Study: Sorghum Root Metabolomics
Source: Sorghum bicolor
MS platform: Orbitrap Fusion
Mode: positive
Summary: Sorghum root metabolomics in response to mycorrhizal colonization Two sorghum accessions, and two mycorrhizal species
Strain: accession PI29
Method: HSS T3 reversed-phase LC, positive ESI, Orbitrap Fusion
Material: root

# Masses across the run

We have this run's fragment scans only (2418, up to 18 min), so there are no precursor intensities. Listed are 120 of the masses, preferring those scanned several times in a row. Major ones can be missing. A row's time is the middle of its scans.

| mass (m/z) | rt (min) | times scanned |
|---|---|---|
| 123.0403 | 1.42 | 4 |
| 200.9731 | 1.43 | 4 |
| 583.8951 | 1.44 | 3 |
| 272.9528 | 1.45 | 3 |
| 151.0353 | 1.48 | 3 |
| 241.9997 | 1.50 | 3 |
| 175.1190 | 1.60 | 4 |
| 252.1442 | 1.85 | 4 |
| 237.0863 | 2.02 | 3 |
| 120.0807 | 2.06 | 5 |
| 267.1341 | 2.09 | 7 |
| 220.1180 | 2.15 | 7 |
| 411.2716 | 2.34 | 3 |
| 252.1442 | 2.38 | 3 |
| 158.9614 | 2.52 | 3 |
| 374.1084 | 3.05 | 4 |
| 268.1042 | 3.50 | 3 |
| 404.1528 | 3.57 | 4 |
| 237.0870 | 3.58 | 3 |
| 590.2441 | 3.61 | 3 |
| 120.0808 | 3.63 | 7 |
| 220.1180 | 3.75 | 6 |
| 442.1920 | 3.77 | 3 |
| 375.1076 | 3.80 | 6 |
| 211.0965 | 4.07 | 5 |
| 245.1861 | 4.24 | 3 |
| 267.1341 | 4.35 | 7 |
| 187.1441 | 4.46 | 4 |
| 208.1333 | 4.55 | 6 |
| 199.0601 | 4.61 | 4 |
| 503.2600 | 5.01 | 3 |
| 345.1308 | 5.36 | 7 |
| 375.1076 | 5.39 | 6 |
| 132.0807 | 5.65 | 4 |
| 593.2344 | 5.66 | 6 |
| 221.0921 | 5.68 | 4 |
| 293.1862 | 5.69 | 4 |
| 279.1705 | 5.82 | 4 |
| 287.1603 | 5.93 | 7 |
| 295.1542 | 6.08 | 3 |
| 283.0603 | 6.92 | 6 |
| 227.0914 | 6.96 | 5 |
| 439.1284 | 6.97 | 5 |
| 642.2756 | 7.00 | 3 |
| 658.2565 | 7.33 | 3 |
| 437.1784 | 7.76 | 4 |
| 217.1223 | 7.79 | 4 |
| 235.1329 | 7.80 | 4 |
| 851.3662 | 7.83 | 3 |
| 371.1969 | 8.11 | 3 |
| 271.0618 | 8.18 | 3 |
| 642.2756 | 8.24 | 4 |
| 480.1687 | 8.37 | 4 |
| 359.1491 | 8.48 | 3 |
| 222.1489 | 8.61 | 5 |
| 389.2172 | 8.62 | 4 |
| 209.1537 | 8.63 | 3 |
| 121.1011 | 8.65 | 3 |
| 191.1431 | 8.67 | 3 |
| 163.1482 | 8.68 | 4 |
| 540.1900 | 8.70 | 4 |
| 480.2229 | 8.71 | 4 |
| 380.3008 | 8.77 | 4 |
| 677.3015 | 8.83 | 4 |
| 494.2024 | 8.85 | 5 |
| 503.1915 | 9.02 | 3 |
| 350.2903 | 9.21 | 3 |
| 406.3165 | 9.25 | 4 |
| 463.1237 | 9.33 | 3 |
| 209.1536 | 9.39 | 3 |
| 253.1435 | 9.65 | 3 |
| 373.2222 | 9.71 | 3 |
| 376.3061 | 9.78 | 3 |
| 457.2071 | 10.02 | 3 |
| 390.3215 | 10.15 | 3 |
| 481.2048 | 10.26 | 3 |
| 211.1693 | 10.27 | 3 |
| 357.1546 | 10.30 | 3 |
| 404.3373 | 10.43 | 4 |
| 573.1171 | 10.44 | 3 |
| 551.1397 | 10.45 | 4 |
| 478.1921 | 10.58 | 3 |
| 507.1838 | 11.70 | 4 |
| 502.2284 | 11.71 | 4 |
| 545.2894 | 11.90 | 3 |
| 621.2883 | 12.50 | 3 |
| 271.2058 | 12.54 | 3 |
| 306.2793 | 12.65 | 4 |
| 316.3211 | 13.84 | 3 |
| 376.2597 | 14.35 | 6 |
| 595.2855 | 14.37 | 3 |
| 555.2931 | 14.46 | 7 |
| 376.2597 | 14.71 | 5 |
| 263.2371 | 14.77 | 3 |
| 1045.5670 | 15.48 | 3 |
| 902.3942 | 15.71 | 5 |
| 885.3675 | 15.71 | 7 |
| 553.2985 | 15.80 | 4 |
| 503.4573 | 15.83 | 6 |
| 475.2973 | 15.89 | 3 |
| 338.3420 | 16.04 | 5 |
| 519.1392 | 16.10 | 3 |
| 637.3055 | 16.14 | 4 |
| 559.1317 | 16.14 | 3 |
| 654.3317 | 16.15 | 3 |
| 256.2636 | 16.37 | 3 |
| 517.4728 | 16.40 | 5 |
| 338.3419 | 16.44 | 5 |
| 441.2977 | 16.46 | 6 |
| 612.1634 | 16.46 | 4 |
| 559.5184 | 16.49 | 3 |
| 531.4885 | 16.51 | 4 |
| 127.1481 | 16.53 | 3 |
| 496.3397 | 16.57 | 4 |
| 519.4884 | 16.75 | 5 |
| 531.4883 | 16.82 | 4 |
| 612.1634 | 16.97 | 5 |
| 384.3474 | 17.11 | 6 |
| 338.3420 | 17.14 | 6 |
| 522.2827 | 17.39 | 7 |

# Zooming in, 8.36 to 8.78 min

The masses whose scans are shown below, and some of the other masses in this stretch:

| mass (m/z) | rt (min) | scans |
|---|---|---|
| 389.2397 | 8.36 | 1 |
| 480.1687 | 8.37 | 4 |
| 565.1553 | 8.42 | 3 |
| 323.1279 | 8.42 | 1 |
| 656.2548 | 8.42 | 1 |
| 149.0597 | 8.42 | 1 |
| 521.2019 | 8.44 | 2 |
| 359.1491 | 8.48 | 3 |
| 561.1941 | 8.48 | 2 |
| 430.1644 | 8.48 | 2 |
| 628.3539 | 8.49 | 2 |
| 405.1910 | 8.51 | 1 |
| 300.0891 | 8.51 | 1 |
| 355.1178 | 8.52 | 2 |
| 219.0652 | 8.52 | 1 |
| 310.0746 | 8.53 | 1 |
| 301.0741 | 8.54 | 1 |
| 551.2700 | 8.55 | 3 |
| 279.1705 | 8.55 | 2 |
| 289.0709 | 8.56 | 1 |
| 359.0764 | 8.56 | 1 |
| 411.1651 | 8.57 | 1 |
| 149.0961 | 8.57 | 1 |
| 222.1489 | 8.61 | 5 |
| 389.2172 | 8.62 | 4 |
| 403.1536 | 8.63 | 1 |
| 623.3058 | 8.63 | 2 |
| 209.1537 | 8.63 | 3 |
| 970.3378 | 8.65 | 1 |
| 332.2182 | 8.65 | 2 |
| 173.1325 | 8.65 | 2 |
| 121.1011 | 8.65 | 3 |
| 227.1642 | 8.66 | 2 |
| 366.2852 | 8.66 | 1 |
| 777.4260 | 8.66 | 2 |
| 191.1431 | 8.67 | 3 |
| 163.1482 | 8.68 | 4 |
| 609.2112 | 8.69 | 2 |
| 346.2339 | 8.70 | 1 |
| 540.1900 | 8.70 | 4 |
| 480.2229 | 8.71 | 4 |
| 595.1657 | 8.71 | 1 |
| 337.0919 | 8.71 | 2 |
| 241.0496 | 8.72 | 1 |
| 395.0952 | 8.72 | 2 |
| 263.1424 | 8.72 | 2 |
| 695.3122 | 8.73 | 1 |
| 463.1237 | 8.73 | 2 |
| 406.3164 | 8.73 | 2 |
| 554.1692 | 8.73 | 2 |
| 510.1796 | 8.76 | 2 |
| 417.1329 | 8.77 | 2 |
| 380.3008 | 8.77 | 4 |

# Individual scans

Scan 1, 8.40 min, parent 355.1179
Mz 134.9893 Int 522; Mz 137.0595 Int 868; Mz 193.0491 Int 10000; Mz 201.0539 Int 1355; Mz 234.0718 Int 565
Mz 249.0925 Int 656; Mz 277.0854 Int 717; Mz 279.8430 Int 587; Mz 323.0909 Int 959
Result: Assigned ions: 323.0909 C19H15O5+, 201.0539 C12H9O3+, 193.0491 C10H9O4+, 137.0595 C8H9O2+. Composition C20H19O6+; not identified further. Estimated probability 0.98.
Possible structures (probability):
  COc1cc(C2Oc3c(OC)cc(C=CC=O)cc3C2C=O)ccc1O as [M+H]+: 7%
  COC(=O)C=Cc1ccc2c(c1)OC(CO)C(c1ccc(O)c(OC)c1)O2 as [M+H-H2O]+: 6%
  something else: 87%

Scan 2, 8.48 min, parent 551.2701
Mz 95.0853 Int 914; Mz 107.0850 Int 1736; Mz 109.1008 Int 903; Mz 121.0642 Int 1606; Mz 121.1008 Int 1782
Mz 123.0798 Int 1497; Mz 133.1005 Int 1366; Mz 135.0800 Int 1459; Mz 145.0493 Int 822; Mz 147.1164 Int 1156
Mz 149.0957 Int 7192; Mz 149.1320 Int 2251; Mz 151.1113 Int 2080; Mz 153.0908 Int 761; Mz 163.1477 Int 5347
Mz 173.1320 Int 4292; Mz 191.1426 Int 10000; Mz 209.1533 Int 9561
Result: Composition C25H43O13+; not identified further. Estimated probability 1.00.

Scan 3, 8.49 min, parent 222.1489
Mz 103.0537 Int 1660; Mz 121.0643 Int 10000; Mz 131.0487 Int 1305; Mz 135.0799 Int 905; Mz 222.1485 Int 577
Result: Composition C13H20NO2+; not identified further. Estimated probability 1.00.

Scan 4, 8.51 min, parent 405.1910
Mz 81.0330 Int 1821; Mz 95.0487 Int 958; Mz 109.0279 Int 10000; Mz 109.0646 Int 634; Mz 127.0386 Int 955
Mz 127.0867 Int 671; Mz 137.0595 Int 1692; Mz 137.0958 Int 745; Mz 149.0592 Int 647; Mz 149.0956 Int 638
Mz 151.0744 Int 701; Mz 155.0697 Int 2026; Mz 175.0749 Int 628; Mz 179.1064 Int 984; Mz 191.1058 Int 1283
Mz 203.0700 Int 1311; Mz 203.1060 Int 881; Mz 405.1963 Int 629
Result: Assigned ions: 203.0700 C12H11O3+, 191.1058 C12H15O2+, 155.0697 C8H11O3+, 137.0595 C8H9O2+, 109.0279 C6H5O2+, 81.0330 C5H5O+. Ion C22H29O7+, likely [M+H]+ of C22H28O7; structure open. Estimated probability 0.83.

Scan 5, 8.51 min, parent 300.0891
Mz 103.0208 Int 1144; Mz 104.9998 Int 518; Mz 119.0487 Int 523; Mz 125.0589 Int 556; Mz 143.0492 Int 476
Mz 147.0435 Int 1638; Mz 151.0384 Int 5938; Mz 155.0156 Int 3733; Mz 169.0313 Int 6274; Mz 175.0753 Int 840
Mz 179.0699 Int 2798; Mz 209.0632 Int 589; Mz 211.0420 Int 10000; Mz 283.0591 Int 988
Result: Tentative composition C13H18NO5S+. This scan alone may not settle the call. Estimated probability 0.50.

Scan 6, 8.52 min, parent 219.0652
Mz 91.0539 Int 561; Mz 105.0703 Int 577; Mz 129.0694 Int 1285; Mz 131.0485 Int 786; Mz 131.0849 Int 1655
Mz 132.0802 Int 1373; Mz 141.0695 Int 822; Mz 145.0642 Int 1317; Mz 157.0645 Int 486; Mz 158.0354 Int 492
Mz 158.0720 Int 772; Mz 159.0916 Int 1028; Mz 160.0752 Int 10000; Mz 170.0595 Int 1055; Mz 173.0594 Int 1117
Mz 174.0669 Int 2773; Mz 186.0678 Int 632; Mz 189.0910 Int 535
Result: Losses from the precursor: CH2O2 to 173.0594, C2H2O3 to 145.0642. Small ions: 141.0695 C11H9+, 131.0849 C10H11+, 129.0694 C10H9+, 91.0539 C7H7+.

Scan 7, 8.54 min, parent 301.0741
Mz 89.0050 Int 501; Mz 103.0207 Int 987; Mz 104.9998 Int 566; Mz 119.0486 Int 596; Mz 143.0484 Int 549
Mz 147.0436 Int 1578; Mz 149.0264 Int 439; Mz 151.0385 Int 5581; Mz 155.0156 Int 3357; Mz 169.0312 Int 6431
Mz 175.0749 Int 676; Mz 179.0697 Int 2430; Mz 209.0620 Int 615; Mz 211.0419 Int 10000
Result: Composition C13H17O6S+; not identified further. Estimated probability 0.99.

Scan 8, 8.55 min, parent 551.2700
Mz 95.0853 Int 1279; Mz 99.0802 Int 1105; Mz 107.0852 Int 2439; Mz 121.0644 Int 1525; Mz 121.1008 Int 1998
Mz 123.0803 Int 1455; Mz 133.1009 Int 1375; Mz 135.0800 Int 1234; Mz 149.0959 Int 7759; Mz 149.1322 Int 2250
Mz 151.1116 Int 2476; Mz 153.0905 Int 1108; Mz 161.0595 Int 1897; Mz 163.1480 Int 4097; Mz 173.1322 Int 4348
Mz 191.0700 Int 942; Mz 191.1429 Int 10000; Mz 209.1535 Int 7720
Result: Ion C25H43O13+, likely [M+H]+ of C25H42O13; structure open. Estimated probability 0.98.

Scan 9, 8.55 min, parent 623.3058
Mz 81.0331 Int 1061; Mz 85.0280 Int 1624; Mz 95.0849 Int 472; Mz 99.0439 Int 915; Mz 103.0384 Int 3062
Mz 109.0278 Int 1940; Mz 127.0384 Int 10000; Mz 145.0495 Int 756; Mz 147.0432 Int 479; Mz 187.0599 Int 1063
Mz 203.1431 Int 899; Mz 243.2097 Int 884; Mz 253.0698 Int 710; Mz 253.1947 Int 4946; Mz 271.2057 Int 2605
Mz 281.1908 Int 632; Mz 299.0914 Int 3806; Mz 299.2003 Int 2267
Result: Composition C32H47O12+; not identified further. Estimated probability 0.95.

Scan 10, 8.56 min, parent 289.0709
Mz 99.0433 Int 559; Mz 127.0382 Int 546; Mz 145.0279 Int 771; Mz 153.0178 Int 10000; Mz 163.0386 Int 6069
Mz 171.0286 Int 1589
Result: Fragment formulas: 171.0286 C7H7O5+, 163.0386 C9H7O3+, 153.0178 C7H5O4+, 145.0279 C9H5O2+. Eriodictyol, C15H12O6, [M+H]+, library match (level 2). SMILES O=C1CC(c2ccc(O)c(O)c2)Oc2cc(O)cc(O)c21 Alternative with the same formula: O=C1c2cc(O)cc(O)c2OCC1c1ccc(O)c(O)c1.

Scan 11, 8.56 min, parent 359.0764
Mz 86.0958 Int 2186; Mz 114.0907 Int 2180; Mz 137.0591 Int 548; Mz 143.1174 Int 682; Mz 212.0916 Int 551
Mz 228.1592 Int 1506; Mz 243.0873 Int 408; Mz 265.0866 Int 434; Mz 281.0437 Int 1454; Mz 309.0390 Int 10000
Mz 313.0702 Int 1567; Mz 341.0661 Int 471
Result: Losses from the precursor: CH2O2 to 313.0702. Small ions: 143.1174 C7H15N2O+, 137.0591 C8H9O2+, 114.0907 C6H12NO+, 86.0958 C5H12N+.

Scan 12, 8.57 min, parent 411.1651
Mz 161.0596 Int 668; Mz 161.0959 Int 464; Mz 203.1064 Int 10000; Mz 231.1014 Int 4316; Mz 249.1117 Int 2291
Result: Ion C20H27O9+, likely [M+H]+ of C20H26O9; structure open. Estimated probability 0.79.

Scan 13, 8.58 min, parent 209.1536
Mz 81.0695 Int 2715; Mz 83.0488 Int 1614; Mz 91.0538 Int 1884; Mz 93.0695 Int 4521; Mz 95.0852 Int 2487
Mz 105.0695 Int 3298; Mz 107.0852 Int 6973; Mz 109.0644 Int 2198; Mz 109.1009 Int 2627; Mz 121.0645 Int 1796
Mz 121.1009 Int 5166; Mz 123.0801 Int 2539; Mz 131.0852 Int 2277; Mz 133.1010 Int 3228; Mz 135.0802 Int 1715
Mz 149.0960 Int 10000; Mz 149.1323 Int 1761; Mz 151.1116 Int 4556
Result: Assigned ions: 149.0960 C10H13O+, 121.1009 C9H13+, 107.0852 C8H11+. Composition C13H21O2+; not identified further. Estimated probability 1.00.

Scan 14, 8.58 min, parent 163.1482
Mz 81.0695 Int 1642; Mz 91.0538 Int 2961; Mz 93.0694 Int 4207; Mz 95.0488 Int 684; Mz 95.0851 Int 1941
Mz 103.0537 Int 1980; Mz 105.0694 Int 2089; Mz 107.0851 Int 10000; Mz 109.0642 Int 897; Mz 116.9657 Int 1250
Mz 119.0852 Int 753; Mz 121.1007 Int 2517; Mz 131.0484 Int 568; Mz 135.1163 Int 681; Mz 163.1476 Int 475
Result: Fragments: 121.1007 C9H13+, 107.0851 C8H11+, 93.0694 C7H9+, 91.0538 C7H7+. Composition C12H19+; not identified further. Estimated probability 1.00.

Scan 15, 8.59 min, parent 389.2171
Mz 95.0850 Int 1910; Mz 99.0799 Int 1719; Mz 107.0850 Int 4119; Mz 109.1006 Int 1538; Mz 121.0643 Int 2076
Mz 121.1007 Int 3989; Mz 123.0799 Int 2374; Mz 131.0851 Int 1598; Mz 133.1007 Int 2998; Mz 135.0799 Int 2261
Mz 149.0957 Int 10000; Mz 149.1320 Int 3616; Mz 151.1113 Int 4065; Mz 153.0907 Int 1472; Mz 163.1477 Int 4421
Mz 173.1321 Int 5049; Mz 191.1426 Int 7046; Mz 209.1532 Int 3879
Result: Ion C19H33O8+, likely [M+H]+ of C19H32O8; structure open. Estimated probability 0.97. Likely class: Fatty Acyls.

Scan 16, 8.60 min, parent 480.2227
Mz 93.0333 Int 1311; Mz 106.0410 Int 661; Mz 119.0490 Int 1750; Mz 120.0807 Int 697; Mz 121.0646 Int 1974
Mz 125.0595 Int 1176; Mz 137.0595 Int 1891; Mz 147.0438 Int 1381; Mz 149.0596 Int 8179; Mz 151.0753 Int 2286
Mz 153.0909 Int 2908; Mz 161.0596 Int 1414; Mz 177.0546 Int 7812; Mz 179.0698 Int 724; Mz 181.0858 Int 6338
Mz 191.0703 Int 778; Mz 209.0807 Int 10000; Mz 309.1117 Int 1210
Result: Ion C24H34NO9+, likely [M+NH4]+ of C24H30O9; structure open. Estimated probability 0.94.

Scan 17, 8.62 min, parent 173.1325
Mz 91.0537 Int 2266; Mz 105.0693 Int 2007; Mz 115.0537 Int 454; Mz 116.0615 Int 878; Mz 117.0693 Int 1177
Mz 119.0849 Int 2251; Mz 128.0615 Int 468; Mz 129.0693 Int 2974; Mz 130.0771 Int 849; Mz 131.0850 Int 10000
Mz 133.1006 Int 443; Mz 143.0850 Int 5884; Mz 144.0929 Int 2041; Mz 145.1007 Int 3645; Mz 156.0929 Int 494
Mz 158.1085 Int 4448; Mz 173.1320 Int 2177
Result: Composition C13H17+; not identified further. Estimated probability 1.00.

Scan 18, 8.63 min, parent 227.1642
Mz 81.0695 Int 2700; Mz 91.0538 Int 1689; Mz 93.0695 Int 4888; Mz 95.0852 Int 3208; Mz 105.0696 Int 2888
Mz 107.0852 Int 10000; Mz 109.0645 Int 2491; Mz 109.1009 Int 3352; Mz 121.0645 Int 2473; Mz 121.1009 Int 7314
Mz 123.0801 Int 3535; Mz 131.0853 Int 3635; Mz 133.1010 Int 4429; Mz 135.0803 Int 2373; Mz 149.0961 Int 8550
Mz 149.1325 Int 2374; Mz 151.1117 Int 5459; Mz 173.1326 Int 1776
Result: Ion C13H23O3+, likely [M+H]+ of C13H22O3; structure open. Estimated probability 0.98.

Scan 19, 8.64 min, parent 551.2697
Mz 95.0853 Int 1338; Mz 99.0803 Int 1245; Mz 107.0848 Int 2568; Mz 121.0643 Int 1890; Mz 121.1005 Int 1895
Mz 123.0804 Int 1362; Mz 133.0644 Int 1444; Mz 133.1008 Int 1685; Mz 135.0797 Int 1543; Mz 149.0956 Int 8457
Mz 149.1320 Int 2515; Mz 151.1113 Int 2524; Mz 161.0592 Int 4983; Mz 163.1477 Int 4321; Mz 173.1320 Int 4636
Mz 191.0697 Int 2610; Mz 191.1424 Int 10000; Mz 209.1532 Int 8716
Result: Ion C25H43O13+, likely [M+H]+ of C25H42O13; structure open. Estimated probability 0.96.

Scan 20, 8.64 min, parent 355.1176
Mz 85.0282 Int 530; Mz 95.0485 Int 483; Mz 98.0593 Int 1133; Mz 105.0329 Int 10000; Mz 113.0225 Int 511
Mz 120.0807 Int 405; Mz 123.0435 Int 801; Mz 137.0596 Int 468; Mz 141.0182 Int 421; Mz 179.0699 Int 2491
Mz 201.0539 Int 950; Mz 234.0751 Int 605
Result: Composition C20H19O6+; not identified further. Estimated probability 0.92.
Possible structures for C20H18O6 [M+H]+ (probability):
  O=C1CC2OC(C(OC(=O)c3ccccc3)c3ccccc3)C(O)C2O1: 6%
  O=C(OCC1OC=CC(OC(=O)c2ccccc2)C1O)c1ccccc1: 5%
  Neoenterocin A, COC(C)=Cc1oc(C(=O)C(=O)c2ccccc2)c2c1C(=O)CC(O)C2: 4%
  something else: 85%

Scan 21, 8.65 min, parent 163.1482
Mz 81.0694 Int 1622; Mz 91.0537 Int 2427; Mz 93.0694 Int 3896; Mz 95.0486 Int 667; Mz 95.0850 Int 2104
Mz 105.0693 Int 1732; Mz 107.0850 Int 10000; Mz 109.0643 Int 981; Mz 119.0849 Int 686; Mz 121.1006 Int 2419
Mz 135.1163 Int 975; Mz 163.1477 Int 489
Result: Composition C12H19+; not identified further. Estimated probability 1.00.

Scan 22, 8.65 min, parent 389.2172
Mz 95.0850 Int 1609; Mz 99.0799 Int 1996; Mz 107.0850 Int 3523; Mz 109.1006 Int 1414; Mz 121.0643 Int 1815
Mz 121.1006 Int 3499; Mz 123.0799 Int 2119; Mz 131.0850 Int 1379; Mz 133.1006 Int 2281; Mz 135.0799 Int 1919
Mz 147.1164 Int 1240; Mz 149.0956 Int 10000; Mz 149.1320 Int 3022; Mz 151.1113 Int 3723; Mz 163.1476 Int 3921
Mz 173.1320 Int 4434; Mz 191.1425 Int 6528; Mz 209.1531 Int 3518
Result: Ion C19H33O8+, likely [M+H]+ of C19H32O8; structure open. Estimated probability 0.97.

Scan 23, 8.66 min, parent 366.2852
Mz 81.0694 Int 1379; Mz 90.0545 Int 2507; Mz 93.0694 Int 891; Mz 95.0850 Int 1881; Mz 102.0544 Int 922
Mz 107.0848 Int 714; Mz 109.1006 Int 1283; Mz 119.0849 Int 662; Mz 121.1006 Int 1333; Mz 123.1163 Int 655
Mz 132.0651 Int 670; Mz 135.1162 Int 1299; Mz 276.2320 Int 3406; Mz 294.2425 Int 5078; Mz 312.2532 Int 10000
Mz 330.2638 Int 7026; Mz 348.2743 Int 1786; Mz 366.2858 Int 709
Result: Assigned product ions: 312.2532 C18H34NO3+, 294.2425 C18H32NO2+, 276.2320 C18H30NO+, 95.0850 C7H11+, 90.0545 C3H8NO2+, 81.0694 C6H9+. Ion C18H40NO6+, likely [M+H]+ of C18H39NO6; structure open. Estimated probability 0.95.

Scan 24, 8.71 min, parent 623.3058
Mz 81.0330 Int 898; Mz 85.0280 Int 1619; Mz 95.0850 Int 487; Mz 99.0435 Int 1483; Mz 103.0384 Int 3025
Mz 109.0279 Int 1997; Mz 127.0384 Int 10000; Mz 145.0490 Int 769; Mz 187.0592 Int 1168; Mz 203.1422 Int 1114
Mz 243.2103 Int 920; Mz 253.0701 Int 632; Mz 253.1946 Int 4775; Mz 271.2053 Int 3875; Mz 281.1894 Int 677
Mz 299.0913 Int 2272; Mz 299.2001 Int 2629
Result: Composition C32H47O12+; not identified further. Estimated probability 0.95.

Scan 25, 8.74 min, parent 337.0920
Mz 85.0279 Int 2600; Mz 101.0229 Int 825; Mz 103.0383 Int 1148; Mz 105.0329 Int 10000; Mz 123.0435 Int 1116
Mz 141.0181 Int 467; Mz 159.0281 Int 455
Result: Tentative composition C16H17O8+. Estimated probability 0.85.

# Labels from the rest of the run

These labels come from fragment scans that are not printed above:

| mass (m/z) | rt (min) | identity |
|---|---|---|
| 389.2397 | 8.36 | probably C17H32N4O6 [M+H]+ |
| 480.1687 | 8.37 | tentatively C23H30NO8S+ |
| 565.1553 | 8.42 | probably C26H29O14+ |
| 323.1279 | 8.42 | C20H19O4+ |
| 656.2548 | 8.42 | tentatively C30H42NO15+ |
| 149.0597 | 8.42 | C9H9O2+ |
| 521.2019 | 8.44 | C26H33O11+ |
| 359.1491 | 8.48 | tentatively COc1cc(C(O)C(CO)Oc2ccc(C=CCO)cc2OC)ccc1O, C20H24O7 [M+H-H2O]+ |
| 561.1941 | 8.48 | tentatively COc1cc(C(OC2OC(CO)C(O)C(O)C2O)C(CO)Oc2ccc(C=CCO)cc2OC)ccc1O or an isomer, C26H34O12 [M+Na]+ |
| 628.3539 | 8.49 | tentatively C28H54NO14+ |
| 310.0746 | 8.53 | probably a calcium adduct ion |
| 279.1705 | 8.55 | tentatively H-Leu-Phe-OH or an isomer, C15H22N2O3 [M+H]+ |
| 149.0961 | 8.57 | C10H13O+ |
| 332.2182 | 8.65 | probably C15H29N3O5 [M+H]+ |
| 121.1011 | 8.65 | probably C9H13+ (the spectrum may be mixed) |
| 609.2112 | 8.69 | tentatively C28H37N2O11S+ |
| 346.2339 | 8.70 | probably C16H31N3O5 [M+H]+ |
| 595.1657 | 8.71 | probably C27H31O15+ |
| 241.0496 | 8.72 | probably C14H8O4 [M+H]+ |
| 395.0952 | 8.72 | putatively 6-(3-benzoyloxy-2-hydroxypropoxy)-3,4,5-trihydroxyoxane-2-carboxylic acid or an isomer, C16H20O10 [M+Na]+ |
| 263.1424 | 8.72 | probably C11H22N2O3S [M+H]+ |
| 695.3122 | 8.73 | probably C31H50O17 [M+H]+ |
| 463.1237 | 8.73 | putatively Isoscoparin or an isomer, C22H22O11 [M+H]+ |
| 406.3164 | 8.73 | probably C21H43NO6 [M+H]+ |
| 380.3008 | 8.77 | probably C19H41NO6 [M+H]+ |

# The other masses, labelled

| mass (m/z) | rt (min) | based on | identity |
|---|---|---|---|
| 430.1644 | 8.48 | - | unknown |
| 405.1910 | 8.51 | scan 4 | probably C22H28O7 [M+H]+ |
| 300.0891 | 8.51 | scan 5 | tentatively C13H18NO5S+ |
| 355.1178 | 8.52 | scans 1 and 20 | C20H19O6+ |
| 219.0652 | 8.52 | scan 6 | unknown |
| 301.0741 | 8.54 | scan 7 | C13H17O6S+ |
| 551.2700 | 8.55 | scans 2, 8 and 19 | probably C25H42O13 [M+H]+ |
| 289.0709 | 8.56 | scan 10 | putatively Eriodictyol or an isomer, C15H12O6 [M+H]+ |
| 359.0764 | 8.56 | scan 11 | unknown |
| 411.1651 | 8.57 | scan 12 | probably C20H26O9 [M+H]+ |
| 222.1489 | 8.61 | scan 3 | C13H20NO2+ |
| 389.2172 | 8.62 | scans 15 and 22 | probably C19H32O8 [M+H]+ |
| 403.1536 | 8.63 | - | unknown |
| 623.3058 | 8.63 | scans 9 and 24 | C32H47O12+ |
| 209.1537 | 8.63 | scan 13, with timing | probably [M+H-H2O]+ of the molecule that gives 227.1642 (C13H22O3) |
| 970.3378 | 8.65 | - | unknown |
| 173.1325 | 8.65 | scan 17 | C13H17+ |
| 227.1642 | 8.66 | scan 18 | probably C13H22O3 [M+H]+ |
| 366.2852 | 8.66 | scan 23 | probably C18H39NO6 [M+H]+ |
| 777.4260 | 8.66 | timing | probably [2M+H]+ of the molecule that gives 389.2172 (C19H32O8) |
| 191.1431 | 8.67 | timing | probably [M+H-2H2O]+ of the molecule that gives 227.1642 (C13H22O3) |
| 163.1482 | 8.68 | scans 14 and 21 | C12H19+ |
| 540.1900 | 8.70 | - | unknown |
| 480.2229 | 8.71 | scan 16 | probably C24H30O9 [M+NH4]+ |
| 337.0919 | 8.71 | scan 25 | tentatively C16H17O8+ |
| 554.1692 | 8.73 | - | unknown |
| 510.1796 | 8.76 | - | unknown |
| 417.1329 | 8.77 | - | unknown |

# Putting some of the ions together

- At 8.62 min, 2 masses probably come from one molecule, C19H32O8: 389.2172 [M+H]+ and 777.4260 [2M+H]+.
- At 8.66 min, 3 masses probably come from one molecule, C13H22O3: 227.1642 [M+H]+, 209.1537 [M+H-H2O]+ and 191.1431 [M+H-2H2O]+.